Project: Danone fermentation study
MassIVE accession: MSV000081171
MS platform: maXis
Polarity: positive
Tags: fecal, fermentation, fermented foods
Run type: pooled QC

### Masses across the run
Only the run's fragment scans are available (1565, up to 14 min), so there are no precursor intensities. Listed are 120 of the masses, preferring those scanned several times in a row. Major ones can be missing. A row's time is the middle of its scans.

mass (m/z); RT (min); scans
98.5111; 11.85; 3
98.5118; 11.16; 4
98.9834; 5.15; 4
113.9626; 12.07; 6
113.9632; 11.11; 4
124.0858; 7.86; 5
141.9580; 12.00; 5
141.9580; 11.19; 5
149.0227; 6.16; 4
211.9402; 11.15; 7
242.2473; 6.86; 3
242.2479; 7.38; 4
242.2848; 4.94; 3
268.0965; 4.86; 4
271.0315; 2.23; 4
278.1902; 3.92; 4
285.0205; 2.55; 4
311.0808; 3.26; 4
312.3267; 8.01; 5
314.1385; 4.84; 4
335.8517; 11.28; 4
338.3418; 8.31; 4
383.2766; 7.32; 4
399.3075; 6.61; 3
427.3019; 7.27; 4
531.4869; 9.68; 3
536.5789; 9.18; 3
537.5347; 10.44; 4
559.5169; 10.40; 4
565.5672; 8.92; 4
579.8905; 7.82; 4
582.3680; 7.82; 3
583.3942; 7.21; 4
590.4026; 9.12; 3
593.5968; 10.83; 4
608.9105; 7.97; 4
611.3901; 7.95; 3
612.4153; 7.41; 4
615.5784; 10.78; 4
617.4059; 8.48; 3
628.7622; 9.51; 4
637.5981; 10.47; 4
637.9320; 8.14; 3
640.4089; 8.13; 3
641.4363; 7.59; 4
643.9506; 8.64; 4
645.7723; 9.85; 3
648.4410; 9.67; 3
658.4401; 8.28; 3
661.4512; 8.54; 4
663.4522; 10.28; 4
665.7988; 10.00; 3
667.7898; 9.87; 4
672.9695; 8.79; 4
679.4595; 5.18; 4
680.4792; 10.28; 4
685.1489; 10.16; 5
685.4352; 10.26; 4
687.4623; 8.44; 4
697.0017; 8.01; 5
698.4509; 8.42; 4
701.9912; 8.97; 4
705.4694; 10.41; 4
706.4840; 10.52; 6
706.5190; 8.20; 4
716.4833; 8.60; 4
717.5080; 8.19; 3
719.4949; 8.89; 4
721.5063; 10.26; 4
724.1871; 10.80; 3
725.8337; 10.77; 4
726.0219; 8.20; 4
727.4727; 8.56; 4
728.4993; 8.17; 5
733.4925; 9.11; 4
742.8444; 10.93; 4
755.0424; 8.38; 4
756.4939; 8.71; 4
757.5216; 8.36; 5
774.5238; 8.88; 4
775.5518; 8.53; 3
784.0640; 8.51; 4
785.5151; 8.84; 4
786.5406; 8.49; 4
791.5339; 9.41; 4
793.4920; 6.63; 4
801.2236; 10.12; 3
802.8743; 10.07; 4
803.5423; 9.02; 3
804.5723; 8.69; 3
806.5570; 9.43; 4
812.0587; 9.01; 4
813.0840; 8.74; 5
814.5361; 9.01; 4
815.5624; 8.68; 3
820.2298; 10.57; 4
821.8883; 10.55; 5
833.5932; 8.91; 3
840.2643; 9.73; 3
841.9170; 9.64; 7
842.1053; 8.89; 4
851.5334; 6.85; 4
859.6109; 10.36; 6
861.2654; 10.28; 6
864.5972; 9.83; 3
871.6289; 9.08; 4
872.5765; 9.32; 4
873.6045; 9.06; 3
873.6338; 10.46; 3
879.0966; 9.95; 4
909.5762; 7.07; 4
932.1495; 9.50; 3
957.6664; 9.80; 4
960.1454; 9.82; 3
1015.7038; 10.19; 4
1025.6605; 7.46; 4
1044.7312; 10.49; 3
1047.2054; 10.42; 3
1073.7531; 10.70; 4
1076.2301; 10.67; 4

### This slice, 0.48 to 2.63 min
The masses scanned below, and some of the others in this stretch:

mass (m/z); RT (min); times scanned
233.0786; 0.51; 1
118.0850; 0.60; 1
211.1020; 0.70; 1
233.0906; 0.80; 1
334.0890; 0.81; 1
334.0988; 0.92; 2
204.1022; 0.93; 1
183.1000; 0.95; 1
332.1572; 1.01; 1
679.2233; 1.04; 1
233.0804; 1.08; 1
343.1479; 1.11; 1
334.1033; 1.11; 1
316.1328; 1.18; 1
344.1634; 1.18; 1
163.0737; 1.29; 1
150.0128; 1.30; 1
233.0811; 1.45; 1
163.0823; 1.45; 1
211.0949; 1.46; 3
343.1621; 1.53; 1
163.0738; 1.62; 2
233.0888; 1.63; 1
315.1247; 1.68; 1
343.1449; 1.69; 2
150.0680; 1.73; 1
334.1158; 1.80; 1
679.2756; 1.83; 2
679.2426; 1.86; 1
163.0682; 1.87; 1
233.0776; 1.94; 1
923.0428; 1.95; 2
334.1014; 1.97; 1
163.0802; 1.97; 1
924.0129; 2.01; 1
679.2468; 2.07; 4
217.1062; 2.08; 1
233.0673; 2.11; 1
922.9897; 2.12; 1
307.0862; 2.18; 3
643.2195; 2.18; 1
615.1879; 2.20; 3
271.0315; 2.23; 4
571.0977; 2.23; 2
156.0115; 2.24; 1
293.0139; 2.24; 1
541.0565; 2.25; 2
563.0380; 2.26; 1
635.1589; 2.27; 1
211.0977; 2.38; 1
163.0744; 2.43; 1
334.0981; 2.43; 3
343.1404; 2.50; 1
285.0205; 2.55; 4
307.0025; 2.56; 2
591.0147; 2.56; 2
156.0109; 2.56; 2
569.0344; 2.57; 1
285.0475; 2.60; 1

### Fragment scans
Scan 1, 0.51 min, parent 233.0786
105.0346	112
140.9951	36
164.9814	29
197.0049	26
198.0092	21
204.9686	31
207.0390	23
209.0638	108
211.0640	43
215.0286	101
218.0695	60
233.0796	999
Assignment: Ion formula probably C11H14NaO4+. A better scan would help confirm this.

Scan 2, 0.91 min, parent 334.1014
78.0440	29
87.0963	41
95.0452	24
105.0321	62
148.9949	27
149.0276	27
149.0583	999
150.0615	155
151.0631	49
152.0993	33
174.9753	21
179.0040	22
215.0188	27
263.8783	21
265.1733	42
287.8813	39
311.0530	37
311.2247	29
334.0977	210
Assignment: Ranked ion formulas (unconfirmed): C16H17FN3O2S+, score 0.23. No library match.

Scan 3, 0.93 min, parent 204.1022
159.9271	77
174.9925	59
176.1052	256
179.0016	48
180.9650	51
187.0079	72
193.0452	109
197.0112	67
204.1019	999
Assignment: Ion formula C12H14NO2+; adduct and structure open. A better scan would help confirm this.

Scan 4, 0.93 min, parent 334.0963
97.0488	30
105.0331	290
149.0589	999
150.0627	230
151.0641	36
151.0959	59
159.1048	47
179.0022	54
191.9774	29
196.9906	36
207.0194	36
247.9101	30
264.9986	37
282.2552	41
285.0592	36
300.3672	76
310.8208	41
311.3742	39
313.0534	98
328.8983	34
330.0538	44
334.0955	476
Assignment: Formula: undetermined. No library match.

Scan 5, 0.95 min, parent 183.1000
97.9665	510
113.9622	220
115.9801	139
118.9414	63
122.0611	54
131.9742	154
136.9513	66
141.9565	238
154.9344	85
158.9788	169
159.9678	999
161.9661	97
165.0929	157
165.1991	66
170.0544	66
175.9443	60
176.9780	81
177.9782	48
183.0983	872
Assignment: Likely inorganic or metal-containing ion.

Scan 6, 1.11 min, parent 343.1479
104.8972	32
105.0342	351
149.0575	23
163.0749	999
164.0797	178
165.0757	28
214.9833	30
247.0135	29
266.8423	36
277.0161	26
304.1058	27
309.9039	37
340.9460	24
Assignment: Ranked ion formulas (unconfirmed): C13H24N2NaO7+, score 0.09. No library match.

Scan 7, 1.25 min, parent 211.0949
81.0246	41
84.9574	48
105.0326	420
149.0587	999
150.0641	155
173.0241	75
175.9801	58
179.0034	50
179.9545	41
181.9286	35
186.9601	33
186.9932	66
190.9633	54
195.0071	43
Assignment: Likely 2-(2-Hydroxyethoxy)ethyl benzoate, O=C(OCCOCCO)c1ccccc1 (C11H14O4, [M+H]+). Likely class: Benzene and substituted derivatives. A better scan would help confirm this.
Candidates for C11H14O4 [M+H]+, with the chance of each:
2-(2-Hydroxyethoxy)ethyl benzoate, O=C(OCCOCCO)c1ccccc1 (76%)
something else (24%)

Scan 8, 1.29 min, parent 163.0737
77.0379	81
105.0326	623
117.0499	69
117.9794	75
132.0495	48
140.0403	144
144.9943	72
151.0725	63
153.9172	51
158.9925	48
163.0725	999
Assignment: Ion formula probably C8H12NaO2+. A better scan would help confirm this.

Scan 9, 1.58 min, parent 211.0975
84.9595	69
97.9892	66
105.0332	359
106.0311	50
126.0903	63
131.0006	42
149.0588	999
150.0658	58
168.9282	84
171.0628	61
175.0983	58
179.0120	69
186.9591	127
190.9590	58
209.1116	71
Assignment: Likely 2-(2-Hydroxyethoxy)ethyl benzoate, O=C(OCCOCCO)c1ccccc1 (C11H14O4, [M+H]+). Likely class: Benzene and substituted derivatives. A better scan would help confirm this.
Candidates for C11H14O4 [M+H]+, with the chance of each:
2-(2-Hydroxyethoxy)ethyl benzoate, O=C(OCCOCCO)c1ccccc1 (76%)
something else (24%)

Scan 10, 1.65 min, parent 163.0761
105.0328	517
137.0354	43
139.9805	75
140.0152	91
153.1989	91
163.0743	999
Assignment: Ion formula probably C10H11O2+.
Candidates for C10H10O2 [M+H]+, with the chance of each:
Allyl benzoate, C=CCOC(=O)c1ccccc1 (26%)
something else (74%)

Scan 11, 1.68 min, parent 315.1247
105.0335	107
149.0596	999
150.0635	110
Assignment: [M+H]+ of C18H18O5; best candidate, uncertain: Diethylene glycol dibenzoate, O=C(OCCOCCOC(=O)c1ccccc1)c1ccccc1.
Candidates for C18H18O5 [M+H]+, with the chance of each:
Diethylene glycol dibenzoate, O=C(OCCOCCOC(=O)c1ccccc1)c1ccccc1 (62%)
something else (38%)

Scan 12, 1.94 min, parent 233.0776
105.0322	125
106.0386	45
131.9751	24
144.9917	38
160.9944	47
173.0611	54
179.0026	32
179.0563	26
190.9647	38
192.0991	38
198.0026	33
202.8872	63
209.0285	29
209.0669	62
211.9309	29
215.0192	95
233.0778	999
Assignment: Ion formula C11H14NaO4+; adduct and structure open. Another ion of the same compound would help confirm this.

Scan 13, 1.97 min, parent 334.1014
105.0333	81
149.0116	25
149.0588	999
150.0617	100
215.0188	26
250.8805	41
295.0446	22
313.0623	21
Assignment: Ranked ion formulas (unconfirmed): C16H17FN3O2S+, score 0.23. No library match.

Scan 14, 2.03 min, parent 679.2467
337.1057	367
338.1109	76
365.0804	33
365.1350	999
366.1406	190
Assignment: Ion formula probably C35H35N8O5S+. A better scan would help confirm this.
Candidates for C35H34N8O5S [M+H]+, with the chance of each:
[C-]#[N+]C(=Cc1cc2c(s1)-c1ccc(N(C)CCOC(=O)NCc3ccc(COc4nc(N)nc5nc[nH]c45)cc3)cc1C2(C)C)C(=O)OC (19%)
COC(=O)C(C#N)=Cc1cc2c(s1)-c1ccc(N(C)CCOC(=O)NCc3ccc(COc4nc(N)nc5nc[nH]c45)cc3)cc1C2(C)C (10%)
something else (71%)

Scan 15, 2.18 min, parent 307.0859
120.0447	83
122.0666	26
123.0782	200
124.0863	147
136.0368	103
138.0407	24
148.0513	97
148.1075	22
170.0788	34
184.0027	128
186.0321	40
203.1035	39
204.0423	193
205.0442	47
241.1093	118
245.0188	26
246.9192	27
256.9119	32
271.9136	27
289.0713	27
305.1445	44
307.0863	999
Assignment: [M+H]+ of C13H14N4O3S; best candidate, uncertain: Cc1cc(C)nc(NS(=O)(=O)c2ccc(NC=O)cc2)n1. Likely class: Benzene and substituted derivatives.
Candidates for C13H14N4O3S [M+H]+, with the chance of each:
Cc1cc(C)nc(NS(=O)(=O)c2ccc(NC=O)cc2)n1 (70%)
something else (30%)

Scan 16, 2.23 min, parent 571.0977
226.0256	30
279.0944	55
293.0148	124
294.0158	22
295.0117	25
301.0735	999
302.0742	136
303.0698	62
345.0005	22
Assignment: Ranked ion formulas (unconfirmed): C29H19N2O11+, score 0.09. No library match.

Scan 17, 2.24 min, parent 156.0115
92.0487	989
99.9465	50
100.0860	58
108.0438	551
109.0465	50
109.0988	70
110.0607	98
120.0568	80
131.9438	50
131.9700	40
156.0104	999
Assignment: Likely Sulfanilic acid, Nc1ccc(S(=O)(=O)O)cc1 (C6H7NO3S, [M+H-H2O]+).
Candidates for C6H7NO3S [M+H-H2O]+, with the chance of each:
Sulfanilic acid, Nc1ccc(S(=O)(=O)O)cc1 (85%)
something else (15%)

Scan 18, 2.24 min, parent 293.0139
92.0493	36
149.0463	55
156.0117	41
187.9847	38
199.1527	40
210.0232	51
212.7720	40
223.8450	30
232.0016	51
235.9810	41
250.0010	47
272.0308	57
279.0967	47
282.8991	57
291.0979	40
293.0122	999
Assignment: Ion formula C9H10N4NaO2S2+; adduct and structure open. Another ion of the same compound would help confirm this.

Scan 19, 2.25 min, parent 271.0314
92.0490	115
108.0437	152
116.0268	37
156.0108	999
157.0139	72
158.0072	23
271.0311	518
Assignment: Level 2: sulfamethizole | C9H10N4O2S2 | [M+H]+ | Cc1nnc(NS(=O)(=O)c2ccc(N)cc2)s1. Compound class: Benzene and substituted derivatives.

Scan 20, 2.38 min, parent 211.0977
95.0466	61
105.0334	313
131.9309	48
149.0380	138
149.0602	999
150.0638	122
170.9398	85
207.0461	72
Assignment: Likely 2-(2-Hydroxyethoxy)ethyl benzoate, O=C(OCCOCCO)c1ccccc1 (C11H14O4, [M+H]+). Likely class: Benzene and substituted derivatives. A better scan would help confirm this.
Candidates for C11H14O4 [M+H]+, with the chance of each:
2-(2-Hydroxyethoxy)ethyl benzoate, O=C(OCCOCCO)c1ccccc1 (76%)
something else (24%)

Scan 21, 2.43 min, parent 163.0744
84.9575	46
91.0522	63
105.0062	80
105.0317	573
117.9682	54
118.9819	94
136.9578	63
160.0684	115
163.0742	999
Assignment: Ion formula probably C10H11O2+. A better scan would help confirm this.

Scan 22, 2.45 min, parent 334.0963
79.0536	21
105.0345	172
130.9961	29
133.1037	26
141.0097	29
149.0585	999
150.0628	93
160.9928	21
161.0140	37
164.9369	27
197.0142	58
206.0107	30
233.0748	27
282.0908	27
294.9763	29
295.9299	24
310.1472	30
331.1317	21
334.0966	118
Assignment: Formula: undetermined. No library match.

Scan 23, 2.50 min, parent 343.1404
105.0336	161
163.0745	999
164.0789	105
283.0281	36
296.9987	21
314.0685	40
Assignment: Ranked ion formulas (unconfirmed): C17H19N4O4+, score 0.43. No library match.

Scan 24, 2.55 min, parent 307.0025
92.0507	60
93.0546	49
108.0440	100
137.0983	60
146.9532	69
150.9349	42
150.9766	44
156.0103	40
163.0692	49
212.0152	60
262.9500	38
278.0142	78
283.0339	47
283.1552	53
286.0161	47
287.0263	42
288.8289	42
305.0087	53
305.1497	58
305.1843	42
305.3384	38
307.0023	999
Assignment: Ion formula C10H9ClN4NaO2S+; adduct and structure open. Another ion of the same compound would help confirm this.

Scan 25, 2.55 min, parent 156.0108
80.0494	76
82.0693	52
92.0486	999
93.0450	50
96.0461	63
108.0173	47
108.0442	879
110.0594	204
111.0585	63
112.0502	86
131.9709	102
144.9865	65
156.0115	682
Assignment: Likely Sulfanilic acid, Nc1ccc(S(=O)(=O)O)cc1 (C6H7NO3S, [M+H-H2O]+).
Candidates for C6H7NO3S [M+H-H2O]+, with the chance of each:
Sulfanilic acid, Nc1ccc(S(=O)(=O)O)cc1 (84%)
something else (16%)

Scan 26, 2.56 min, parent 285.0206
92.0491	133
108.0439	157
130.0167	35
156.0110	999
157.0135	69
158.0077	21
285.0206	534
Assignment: Putatively Sulfachloropyridazine (C10H9ClN4O2S, [M+H]+): Nc1ccc(S(=O)(=O)Nc2ccc(Cl)nn2)cc1 The spectrum does not separate it from Sulfaclozine (Nc1ccc(S(=O)(=O)Nc2cncc(Cl)n2)cc1). Belongs to Benzenoids / Benzene and substituted derivatives.

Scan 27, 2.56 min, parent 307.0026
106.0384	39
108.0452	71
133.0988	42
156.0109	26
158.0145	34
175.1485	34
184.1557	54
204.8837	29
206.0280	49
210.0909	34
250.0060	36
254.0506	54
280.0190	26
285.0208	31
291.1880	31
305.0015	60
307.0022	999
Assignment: Appears at about the same time as scan 26, and the two masses fit one molecule, C10H9ClN4O2S, as [M+H]+ there and [M+Na]+ here. That would make the ion C10H9ClN4NaO2S+.

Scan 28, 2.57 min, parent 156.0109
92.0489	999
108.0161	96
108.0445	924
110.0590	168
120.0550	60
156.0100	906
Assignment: Likely Sulfanilic acid, Nc1ccc(S(=O)(=O)O)cc1 (C6H7NO3S, [M+H-H2O]+).
Candidates for C6H7NO3S [M+H-H2O]+, with the chance of each:
Sulfanilic acid, Nc1ccc(S(=O)(=O)O)cc1 (86%)
something else (14%)

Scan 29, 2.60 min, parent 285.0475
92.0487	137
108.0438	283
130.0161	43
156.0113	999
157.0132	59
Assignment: Likely Sulfaethidole, CCc1nnc(NS(=O)(=O)c2ccc(N)cc2)s1 (C10H12N4O2S2, [M+H]+). Likely class: Benzene and substituted derivatives.
Candidates for C10H12N4O2S2 [M+H]+, with the chance of each:
Sulfaethidole, CCc1nnc(NS(=O)(=O)c2ccc(N)cc2)s1 (89%)
something else (11%)

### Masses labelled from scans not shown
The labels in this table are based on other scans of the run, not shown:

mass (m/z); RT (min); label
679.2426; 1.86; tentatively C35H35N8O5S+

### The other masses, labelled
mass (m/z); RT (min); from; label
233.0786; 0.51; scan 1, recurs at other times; tentatively C11H14NaO4+ (perhaps background, or a peak's tail)
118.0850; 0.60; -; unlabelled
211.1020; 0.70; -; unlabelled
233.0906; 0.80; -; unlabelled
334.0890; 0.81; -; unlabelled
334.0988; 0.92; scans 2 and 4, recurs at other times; unlabelled (perhaps background, or a peak's tail)
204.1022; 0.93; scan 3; probably C12H14NO2+
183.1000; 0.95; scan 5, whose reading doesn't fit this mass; unlabelled
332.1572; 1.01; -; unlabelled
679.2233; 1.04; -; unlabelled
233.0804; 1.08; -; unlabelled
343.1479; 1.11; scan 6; unlabelled
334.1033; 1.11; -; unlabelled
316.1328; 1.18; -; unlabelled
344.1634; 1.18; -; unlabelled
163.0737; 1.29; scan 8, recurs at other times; tentatively C8H12NaO2+ (perhaps background, or a peak's tail)
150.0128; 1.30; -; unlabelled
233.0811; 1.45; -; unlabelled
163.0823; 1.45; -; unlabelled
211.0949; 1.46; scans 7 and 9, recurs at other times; likely 2-(2-Hydroxyethoxy)ethyl benzoate, C11H14O4 [M+H]+, usually a lab contaminant (perhaps background, or a peak's tail)
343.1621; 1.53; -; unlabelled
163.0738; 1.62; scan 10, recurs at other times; tentatively C10H11O2+ (perhaps background, or a peak's tail)
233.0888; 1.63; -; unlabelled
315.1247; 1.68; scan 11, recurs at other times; tentatively Diethylene glycol dibenzoate, C18H18O5 [M+H]+, usually a lab contaminant (perhaps background, or a peak's tail)
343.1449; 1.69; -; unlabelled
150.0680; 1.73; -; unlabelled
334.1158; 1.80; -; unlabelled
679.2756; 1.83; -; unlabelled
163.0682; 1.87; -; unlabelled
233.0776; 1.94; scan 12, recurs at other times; probably C11H14NaO4+ (perhaps background, or a peak's tail)
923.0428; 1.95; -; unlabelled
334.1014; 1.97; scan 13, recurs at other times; unlabelled (perhaps background, or a peak's tail)
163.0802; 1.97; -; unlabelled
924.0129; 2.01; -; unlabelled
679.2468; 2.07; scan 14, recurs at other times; tentatively C35H35N8O5S+ (perhaps background, or a peak's tail)
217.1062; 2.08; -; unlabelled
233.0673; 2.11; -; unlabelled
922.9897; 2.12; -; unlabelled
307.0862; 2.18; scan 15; tentatively Cc1cc(C)nc(NS(=O)(=O)c2ccc(NC=O)cc2)n1, C13H14N4O3S [M+H]+
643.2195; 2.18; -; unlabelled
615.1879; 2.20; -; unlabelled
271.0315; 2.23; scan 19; putatively sulfamethizole, C9H10N4O2S2 [M+H]+, often an added standard
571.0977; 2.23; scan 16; unlabelled
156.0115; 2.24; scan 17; likely Sulfanilic acid, C6H7NO3S [M+H-H2O]+, usually a lab contaminant
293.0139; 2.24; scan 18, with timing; probably [M+Na]+ of the molecule that gives 271.0315 (putatively sulfamethizole), often an added standard
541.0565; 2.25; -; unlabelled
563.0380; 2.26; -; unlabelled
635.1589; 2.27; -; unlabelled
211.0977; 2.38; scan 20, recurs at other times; likely 2-(2-Hydroxyethoxy)ethyl benzoate, C11H14O4 [M+H]+, usually a lab contaminant (perhaps background, or a peak's tail)
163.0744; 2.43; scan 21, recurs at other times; tentatively C10H11O2+ (perhaps background, or a peak's tail)
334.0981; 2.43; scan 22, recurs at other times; unlabelled (perhaps background, or a peak's tail)
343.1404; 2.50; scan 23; unlabelled
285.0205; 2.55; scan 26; putatively Sulfachloropyridazine or an isomer, C10H9ClN4O2S [M+H]+, often an added standard
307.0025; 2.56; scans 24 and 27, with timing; probably [M+Na]+ of the molecule that gives 285.0205 (putatively Sulfachloropyridazine or an isomer), often an added standard
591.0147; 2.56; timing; probably [2M+Na]+ of the molecule that gives 285.0205 (putatively Sulfachloropyridazine or an isomer), often an added standard
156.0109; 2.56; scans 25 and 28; likely Sulfanilic acid, C6H7NO3S [M+H-H2O]+, usually a lab contaminant
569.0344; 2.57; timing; probably [2M+H]+ of the molecule that gives 285.0205 (putatively Sulfachloropyridazine or an isomer), often an added standard
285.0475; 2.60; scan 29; likely Sulfaethidole, C10H12N4O2S2 [M+H]+, often an added standard

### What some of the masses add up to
- At 2.23 min, 2 masses probably come from one molecule, putatively sulfamethizole (C9H10N4O2S2), often an added standard: 271.0315 [M+H]+ and 293.0139 [M+Na]+.
- At 2.55 min, 4 masses probably come from one molecule, putatively Sulfachloropyridazine or an isomer (C10H9ClN4O2S), often an added standard: 285.0205 [M+H]+, 307.0025 [M+Na]+, 569.0344 [2M+H]+ and 591.0147 [2M+Na]+.